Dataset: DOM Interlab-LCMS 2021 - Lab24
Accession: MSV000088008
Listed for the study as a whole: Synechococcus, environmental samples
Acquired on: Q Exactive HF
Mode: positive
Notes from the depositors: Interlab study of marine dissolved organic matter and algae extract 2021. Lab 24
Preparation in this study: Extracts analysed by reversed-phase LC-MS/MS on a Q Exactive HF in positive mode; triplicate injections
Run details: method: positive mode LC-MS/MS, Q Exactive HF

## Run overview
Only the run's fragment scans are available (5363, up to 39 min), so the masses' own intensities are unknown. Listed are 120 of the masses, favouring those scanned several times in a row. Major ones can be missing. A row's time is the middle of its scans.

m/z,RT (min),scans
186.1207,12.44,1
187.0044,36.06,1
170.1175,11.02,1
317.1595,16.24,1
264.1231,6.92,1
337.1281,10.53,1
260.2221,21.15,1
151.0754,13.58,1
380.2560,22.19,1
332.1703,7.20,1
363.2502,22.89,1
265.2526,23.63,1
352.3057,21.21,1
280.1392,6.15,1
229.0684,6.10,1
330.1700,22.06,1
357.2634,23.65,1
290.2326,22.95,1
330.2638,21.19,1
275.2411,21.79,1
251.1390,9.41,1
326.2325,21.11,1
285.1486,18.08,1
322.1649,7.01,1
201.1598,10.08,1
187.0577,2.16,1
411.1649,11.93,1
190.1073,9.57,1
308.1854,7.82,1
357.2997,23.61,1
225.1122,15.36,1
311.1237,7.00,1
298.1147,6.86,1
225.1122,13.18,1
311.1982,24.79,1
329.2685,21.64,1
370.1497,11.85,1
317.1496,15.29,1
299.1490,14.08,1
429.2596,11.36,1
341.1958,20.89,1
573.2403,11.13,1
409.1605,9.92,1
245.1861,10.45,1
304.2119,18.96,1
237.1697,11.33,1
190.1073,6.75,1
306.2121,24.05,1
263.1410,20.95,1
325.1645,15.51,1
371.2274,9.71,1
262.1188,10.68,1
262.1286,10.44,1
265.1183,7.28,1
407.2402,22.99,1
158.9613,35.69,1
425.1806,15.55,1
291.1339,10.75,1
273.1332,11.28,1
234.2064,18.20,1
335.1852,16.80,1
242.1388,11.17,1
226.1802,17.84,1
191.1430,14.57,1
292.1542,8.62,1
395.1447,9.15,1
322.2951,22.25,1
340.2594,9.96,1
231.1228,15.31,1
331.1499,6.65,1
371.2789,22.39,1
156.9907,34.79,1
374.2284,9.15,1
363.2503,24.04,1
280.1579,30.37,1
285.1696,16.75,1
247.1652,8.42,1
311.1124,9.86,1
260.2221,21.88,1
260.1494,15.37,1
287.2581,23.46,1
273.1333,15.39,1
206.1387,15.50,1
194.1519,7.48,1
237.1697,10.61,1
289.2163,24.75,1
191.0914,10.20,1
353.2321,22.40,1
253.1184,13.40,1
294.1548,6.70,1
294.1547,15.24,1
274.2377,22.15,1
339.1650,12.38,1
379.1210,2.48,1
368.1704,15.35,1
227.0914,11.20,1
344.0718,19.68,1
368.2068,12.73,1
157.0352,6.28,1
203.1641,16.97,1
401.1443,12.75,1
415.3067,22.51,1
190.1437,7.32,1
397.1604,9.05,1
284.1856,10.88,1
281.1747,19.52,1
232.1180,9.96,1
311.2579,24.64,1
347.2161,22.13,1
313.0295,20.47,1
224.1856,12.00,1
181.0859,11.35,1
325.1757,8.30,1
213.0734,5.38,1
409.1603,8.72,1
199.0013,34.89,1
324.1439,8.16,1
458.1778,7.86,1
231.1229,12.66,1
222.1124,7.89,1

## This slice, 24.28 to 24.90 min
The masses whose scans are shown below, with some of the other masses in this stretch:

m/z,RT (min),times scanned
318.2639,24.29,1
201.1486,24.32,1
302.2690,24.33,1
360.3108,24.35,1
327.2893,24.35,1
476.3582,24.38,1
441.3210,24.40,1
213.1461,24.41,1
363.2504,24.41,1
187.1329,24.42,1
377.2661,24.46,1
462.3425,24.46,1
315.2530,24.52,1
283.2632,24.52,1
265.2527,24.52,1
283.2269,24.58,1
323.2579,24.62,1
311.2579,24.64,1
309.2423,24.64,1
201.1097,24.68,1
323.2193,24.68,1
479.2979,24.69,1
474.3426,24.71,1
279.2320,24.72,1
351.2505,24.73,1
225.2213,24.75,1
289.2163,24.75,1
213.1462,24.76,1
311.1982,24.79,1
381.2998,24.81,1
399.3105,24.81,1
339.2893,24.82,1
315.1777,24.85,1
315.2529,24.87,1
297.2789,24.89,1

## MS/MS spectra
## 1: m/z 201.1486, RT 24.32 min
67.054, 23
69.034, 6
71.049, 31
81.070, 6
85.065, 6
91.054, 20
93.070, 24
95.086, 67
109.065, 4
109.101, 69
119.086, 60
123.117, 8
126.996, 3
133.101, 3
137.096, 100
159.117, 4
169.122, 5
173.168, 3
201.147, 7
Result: C11H21O3+; most likely C11H20O3 as [M+H]+. No structure assigned.
Peaks:
- 67.054 = C5H7+
- 69.034 = C4H5O+
- 71.049 = C4H7O+
- 81.070 = C6H9+
- 85.065 = C5H9O+
- 91.054 = C7H7+
- 93.070 = C7H9+
- 95.086 = C7H11+
- 109.101 = C8H13+ (loss of C3H8O3)
- 119.086 = C9H11+
- 123.117 = C9H15+ (loss of C2H6O3)
- 137.096 = C9H13O+
- 169.122 = C10H17O2+ (loss of CH4O)
- 201.147 = C11H21O3+ (precursor)

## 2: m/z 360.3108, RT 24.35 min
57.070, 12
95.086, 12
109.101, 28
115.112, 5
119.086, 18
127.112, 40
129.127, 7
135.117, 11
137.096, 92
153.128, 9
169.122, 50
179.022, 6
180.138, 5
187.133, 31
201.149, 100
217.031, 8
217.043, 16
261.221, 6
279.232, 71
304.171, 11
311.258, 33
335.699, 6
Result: C20H42NO4+; most likely C20H38O4 as [M+NH4]+. No structure assigned.
Peaks:
- 57.070 = C4H9+
- 95.086 = C7H11+
- 109.101 = C8H13+
- 115.112 = C7H15O+
- 119.086 = C9H11+
- 127.112 = C8H15O+
- 129.127 = C8H17O+
- 135.117 = C10H15+
- 137.096 = C9H13O+
- 153.128 = C10H17O+
- 169.122 = C10H17O2+
- 180.138 = C11H18NO+
- 187.133 = C10H19O3+
- 201.149 = C11H21O3+
- 261.221 = C18H29O+
- 279.232 = C18H31O2+
- 311.258 = C19H35O3+

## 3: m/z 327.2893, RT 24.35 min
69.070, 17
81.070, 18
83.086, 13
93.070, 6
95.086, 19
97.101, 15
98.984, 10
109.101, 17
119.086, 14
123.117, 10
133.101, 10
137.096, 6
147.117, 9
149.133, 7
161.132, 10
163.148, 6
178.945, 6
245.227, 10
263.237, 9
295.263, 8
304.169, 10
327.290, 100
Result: C20H39O3+; most likely C20H38O3 as [M+H]+. No structure assigned.
Peaks:
- 69.070 = C5H9+
- 81.070 = C6H9+
- 83.086 = C6H11+
- 93.070 = C7H9+
- 95.086 = C7H11+
- 97.101 = C7H13+
- 109.101 = C8H13+
- 119.086 = C9H11+
- 123.117 = C9H15+
- 133.101 = C10H13+
- 137.096 = C9H13O+
- 147.117 = C11H15+
- 149.133 = C11H17+
- 161.132 = C12H17+
- 163.148 = C12H19+
- 245.227 = C18H29+
- 263.237 = C18H31O+
- 295.263 = C19H35O2+ (loss of CH4O)
- 327.290 = C20H39O3+ (precursor)

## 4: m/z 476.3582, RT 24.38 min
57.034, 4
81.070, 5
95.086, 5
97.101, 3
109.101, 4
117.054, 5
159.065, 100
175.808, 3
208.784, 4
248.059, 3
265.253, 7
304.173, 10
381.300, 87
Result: Ion formula probably C25H50NO7+.
Peaks:
- 81.070 = C6H9+
- 95.086 = C7H11+
- 109.101 = C8H13+
- 117.054 = C5H9O3+
- 159.065 = C7H11O4+
- 265.253 = C18H33O+
- 381.300 = C23H41O4+

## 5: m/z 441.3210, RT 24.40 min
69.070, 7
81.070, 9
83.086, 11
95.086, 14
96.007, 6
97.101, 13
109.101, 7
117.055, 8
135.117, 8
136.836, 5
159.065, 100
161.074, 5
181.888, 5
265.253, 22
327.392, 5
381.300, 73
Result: Ion formula probably C25H45O6+.
Peaks:
- 69.070 = C5H9+
- 81.070 = C6H9+
- 83.086 = C6H11+
- 95.086 = C7H11+
- 97.101 = C7H13+
- 109.101 = C8H13+
- 117.055 = C5H9O3+
- 135.117 = C10H15+
- 159.065 = C7H11O4+
- 265.253 = C18H33O+
- 381.300 = C23H41O4+ (loss of C2H4O2)

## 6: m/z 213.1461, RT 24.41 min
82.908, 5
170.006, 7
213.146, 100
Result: The ion is C10H22NaO3+. Another ion of the same compound would help confirm this.

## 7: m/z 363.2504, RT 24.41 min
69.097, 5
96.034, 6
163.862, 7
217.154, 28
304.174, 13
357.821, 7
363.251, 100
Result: Ion formula probably C20H36NaO4+. Another ion of the same compound would help confirm this.

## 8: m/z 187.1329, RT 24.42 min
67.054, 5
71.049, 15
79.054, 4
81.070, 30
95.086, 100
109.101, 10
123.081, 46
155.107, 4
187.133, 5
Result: The ion is C10H19O3+.
Peaks:
- 67.054 = C5H7+
- 71.049 = C4H7O+
- 79.054 = C6H7+
- 81.070 = C6H9+
- 95.086 = C7H11+ (loss of C3H8O3)
- 109.101 = C8H13+ (loss of C2H6O3)
- 123.081 = C8H11O+
- 187.133 = C10H19O3+ (precursor)

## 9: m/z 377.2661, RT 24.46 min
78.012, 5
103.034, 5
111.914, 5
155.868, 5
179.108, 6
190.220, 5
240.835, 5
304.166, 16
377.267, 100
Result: Ion formula probably C21H38NaO4+. Another ion of the same compound would help confirm this.

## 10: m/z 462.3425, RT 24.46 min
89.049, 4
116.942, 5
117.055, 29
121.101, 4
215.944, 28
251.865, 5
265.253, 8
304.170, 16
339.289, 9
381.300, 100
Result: C24H48NO7+; most likely C24H44O7 as [M+NH4]+. No structure assigned.
Peaks:
- 117.055 = C5H9O3+
- 121.101 = C9H13+
- 265.253 = C18H33O+
- 339.289 = C21H39O3+
- 381.300 = C23H41O4+

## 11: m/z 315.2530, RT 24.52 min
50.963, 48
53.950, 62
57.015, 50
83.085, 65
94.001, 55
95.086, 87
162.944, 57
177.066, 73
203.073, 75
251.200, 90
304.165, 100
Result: The ion is C18H35O4+. This scan alone may not settle the call.

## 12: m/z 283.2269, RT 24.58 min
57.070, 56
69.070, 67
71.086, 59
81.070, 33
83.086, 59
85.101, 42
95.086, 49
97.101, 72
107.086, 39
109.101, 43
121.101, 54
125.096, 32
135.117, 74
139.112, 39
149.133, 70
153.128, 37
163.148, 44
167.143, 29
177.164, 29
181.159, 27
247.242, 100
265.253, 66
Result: Ion formula probably C17H31O3+.
Peaks:
- 57.070 = C4H9+
- 69.070 = C5H9+
- 71.086 = C5H11+
- 81.070 = C6H9+
- 83.086 = C6H11+
- 85.101 = C6H13+
- 95.086 = C7H11+
- 97.101 = C7H13+
- 107.086 = C8H11+
- 109.101 = C8H13+
- 121.101 = C9H13+
- 125.096 = C8H13O+
- 135.117 = C10H15+
- 139.112 = C9H15O+
- 149.133 = C11H17+
- 153.128 = C10H17O+
- 163.148 = C12H19+
- 167.143 = C11H19O+
- 177.164 = C13H21+
- 181.159 = C12H21O+

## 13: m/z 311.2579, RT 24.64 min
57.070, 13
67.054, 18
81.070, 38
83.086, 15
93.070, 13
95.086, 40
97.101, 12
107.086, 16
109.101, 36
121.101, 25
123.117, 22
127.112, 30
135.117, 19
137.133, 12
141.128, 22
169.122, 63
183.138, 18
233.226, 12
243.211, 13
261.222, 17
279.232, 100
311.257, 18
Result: Probably FA 18:2;O methyl ester, C19H34O3, as [M+H]+.
Peaks:
- 57.070 = C4H9+
- 67.054 = C5H7+
- 81.070 = C6H9+
- 83.086 = C6H11+
- 93.070 = C7H9+
- 95.086 = C7H11+
- 97.101 = C7H13+
- 107.086 = C8H11+
- 109.101 = C8H13+
- 121.101 = C9H13+
- 123.117 = C9H15+
- 127.112 = C8H15O+
- 135.117 = C10H15+
- 137.133 = C10H17+
- 141.128 = C9H17O+
- 169.122 = C10H17O2+
- 183.138 = C11H19O2+
- 233.226 = C17H29+ (loss of C2H6O3)
- 243.211 = C18H27+
- 261.222 = C18H29O+
- 279.232 = C18H31O2+ (loss of CH4O)
- 311.257 = C19H35O3+ (precursor)

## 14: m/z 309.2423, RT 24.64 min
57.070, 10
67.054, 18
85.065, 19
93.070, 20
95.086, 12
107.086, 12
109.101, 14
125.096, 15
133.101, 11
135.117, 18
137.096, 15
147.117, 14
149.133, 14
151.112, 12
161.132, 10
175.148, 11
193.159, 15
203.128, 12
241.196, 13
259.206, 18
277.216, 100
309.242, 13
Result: C19H33O3+; most likely C19H32O3 as [M+H]+. No structure assigned. Class: Fatty Acyls.
Peaks:
- 57.070 = C4H9+
- 67.054 = C5H7+
- 85.065 = C5H9O+
- 93.070 = C7H9+
- 95.086 = C7H11+
- 107.086 = C8H11+
- 109.101 = C8H13+
- 125.096 = C8H13O+
- 133.101 = C10H13+
- 135.117 = C10H15+
- 137.096 = C9H13O+
- 147.117 = C11H15+
- 149.133 = C11H17+
- 151.112 = C10H15O+
- 161.132 = C12H17+
- 175.148 = C13H19+
- 193.159 = C13H21O+
- 241.196 = C18H25+
- 259.206 = C18H27O+
- 277.216 = C18H29O2+ (loss of CH4O)
- 309.242 = C19H33O3+ (precursor)

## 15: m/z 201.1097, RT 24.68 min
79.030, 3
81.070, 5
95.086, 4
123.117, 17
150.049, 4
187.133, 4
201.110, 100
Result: Ion formula probably C8H18NaO4+.

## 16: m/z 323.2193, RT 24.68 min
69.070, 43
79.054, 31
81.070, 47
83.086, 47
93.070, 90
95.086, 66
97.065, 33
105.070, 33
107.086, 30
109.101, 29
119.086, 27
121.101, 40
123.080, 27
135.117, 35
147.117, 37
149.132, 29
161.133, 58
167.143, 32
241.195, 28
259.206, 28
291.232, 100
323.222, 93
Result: Ion formula probably C19H31O4+.
Peaks:
- 69.070 = C5H9+
- 79.054 = C6H7+
- 81.070 = C6H9+
- 83.086 = C6H11+
- 93.070 = C7H9+
- 95.086 = C7H11+
- 97.065 = C6H9O+
- 105.070 = C8H9+
- 107.086 = C8H11+
- 109.101 = C8H13+
- 119.086 = C9H11+
- 121.101 = C9H13+
- 123.080 = C8H11O+
- 135.117 = C10H15+
- 147.117 = C11H15+
- 149.132 = C11H17+
- 161.133 = C12H17+
- 167.143 = C11H19O+
- 241.195 = C18H25+
- 259.206 = C18H27O+ (loss of CH2O2 + H2O)
- 323.222 = C19H31O4+ (precursor)

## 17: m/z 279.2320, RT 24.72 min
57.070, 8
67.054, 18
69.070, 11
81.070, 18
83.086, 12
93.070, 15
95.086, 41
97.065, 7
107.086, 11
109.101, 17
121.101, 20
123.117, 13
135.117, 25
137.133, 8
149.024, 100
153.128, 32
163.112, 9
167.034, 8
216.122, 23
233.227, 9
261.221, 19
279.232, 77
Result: The ion is C18H31O2+. Class: Fatty Acyls.
Peaks:
- 57.070 = C4H9+
- 67.054 = C5H7+
- 69.070 = C5H9+
- 81.070 = C6H9+
- 83.086 = C6H11+
- 93.070 = C7H9+
- 95.086 = C7H11+
- 97.065 = C6H9O+
- 107.086 = C8H11+
- 109.101 = C8H13+
- 121.101 = C9H13+
- 123.117 = C9H15+
- 135.117 = C10H15+
- 137.133 = C10H17+
- 153.128 = C10H17O+
- 163.112 = C11H15O+
- 233.227 = C17H29+ (loss of CH2O2)
- 261.221 = C18H29O+ (loss of H2O)
- 279.232 = C18H31O2+ (precursor)

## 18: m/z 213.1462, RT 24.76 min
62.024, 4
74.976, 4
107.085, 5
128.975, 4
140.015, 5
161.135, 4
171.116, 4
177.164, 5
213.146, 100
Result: The ion is C10H22NaO3+. Another ion of the same compound would help confirm this.

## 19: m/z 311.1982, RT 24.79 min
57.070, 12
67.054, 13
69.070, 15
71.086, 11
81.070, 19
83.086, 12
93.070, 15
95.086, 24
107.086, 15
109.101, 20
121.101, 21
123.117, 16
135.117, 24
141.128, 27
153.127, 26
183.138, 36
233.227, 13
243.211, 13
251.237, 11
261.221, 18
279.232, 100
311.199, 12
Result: The ion is C19H28NaO2+. Another ion of the same compound would help confirm this.
Peaks:
- 57.070 = C4H9+
- 67.054 = C5H7+
- 69.070 = C5H9+
- 71.086 = C5H11+
- 81.070 = C6H9+
- 83.086 = C6H11+
- 93.070 = C7H9+
- 95.086 = C7H11+
- 107.086 = C8H11+
- 109.101 = C8H13+
- 121.101 = C9H13+
- 123.117 = C9H15+
- 135.117 = C10H15+
- 141.128 = C9H17O+
- 153.127 = C10H17O+
- 183.138 = C11H19O2+
- 243.211 = C18H27+ (loss of CHNaO2)
- 311.199 = C19H28NaO2+ (precursor)

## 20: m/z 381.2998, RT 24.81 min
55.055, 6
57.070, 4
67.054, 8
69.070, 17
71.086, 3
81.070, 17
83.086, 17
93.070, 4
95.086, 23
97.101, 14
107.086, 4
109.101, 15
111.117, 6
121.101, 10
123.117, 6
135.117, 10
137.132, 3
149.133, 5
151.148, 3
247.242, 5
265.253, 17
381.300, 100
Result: The ion is C23H41O4+.
Peaks:
- 55.055 = C4H7+
- 57.070 = C4H9+
- 67.054 = C5H7+
- 69.070 = C5H9+
- 71.086 = C5H11+
- 81.070 = C6H9+
- 83.086 = C6H11+
- 93.070 = C7H9+
- 95.086 = C7H11+
- 97.101 = C7H13+
- 107.086 = C8H11+
- 109.101 = C8H13+
- 111.117 = C8H15+
- 121.101 = C9H13+
- 123.117 = C9H15+
- 135.117 = C10H15+
- 137.132 = C10H17+
- 149.133 = C11H17+
- 151.148 = C11H19+
- 247.242 = C18H31+
- 265.253 = C18H33O+
- 381.300 = C23H41O4+ (precursor)

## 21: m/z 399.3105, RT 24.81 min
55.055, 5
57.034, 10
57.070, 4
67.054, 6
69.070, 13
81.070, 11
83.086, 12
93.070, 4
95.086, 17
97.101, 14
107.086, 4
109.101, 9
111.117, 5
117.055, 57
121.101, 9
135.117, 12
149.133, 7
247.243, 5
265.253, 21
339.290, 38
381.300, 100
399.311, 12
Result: Ion formula probably C23H43O5+.
Peaks:
- 55.055 = C4H7+
- 57.034 = C3H5O+
- 67.054 = C5H7+
- 69.070 = C5H9+
- 81.070 = C6H9+
- 83.086 = C6H11+
- 93.070 = C7H9+
- 95.086 = C7H11+
- 97.101 = C7H13+
- 109.101 = C8H13+
- 111.117 = C8H15+
- 117.055 = C5H9O3+
- 121.101 = C9H13+
- 135.117 = C10H15+
- 149.133 = C11H17+
- 247.243 = C18H31+
- 265.253 = C18H33O+
- 339.290 = C21H39O3+ (loss of C2H4O2)
- 381.300 = C23H41O4+ (loss of H2O)
- 399.311 = C23H43O5+ (precursor)

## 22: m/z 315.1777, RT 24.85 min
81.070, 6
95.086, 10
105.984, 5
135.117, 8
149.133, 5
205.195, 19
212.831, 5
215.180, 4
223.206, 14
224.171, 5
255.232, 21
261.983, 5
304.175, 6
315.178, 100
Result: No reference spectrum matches. Formula: undetermined. Fragments with one fitting formula: 149.133 C11H17+, 135.117 C10H15+, 95.086 C7H11+, 81.070 C6H9+.

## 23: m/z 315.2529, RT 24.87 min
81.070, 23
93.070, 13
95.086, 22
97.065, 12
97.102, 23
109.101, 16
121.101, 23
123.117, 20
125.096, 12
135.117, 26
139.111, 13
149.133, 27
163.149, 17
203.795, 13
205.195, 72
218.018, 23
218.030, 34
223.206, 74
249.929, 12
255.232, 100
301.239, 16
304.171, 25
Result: C18H35O4+; most likely C18H34O4 as [M+H]+. No structure assigned.
Peaks:
- 81.070 = C6H9+
- 93.070 = C7H9+
- 95.086 = C7H11+
- 97.065 = C6H9O+
- 97.102 = C7H13+
- 109.101 = C8H13+
- 121.101 = C9H13+
- 123.117 = C9H15+
- 125.096 = C8H13O+
- 135.117 = C10H15+
- 139.111 = C9H15O+
- 149.133 = C11H17+
- 163.149 = C12H19+
- 205.195 = C15H25+
- 223.206 = C15H27O+ (loss of C3H8O3)
- 255.232 = C16H31O2+ (loss of C2H4O2)

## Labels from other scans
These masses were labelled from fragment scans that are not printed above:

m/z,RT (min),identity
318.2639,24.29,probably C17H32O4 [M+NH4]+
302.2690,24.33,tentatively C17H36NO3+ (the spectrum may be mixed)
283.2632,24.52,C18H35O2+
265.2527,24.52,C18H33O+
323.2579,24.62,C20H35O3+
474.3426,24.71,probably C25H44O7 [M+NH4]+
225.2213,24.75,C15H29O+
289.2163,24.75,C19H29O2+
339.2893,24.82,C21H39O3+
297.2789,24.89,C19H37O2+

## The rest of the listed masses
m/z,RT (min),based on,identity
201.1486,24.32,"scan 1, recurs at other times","probably C11H20O3 [M+H]+ (perhaps background, or a peak's tail)"
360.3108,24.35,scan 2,probably C20H38O4 [M+NH4]+
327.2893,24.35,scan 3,probably C20H38O3 [M+H]+
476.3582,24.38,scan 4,tentatively C25H50NO7+
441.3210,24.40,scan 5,tentatively C25H45O6+
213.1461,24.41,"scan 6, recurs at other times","probably C10H22NaO3+ (perhaps background, or a peak's tail)"
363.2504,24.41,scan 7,tentatively C20H36NaO4+
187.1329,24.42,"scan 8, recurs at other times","C10H19O3+ (perhaps background, or a peak's tail)"
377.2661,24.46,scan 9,tentatively C21H38NaO4+
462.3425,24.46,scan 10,probably C24H44O7 [M+NH4]+
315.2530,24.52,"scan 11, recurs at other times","probably C18H35O4+ (perhaps background, or a peak's tail)"
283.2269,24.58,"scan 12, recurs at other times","tentatively C17H31O3+ (perhaps background, or a peak's tail)"
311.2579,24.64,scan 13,"likely FA 18:2;O methyl ester, C19H34O3 [M+H]+"
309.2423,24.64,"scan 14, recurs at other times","probably C19H32O3 [M+H]+ (perhaps background, or a peak's tail)"
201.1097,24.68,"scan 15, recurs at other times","tentatively C8H18NaO4+ (perhaps background, or a peak's tail)"
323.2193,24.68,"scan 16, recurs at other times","tentatively C19H31O4+ (perhaps background, or a peak's tail)"
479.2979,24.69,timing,probably [M+Na]+ of the molecule that gives 474.3426 (C25H44O7)
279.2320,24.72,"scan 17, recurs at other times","C18H31O2+ (perhaps background, or a peak's tail)"
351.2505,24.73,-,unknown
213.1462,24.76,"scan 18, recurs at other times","probably C10H22NaO3+ (perhaps background, or a peak's tail)"
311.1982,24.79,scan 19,probably C19H28NaO2+
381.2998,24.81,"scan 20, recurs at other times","C23H41O4+ (perhaps background, or a peak's tail)"
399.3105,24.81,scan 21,tentatively C23H43O5+
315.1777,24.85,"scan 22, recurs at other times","unknown (perhaps background, or a peak's tail)"
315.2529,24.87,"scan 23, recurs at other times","probably C18H34O4 [M+H]+ (perhaps background, or a peak's tail)"

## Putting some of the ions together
- At 24.71 min, 2 masses probably come from one molecule, C25H44O7: 474.3426 [M+NH4]+ and 479.2979 [M+Na]+.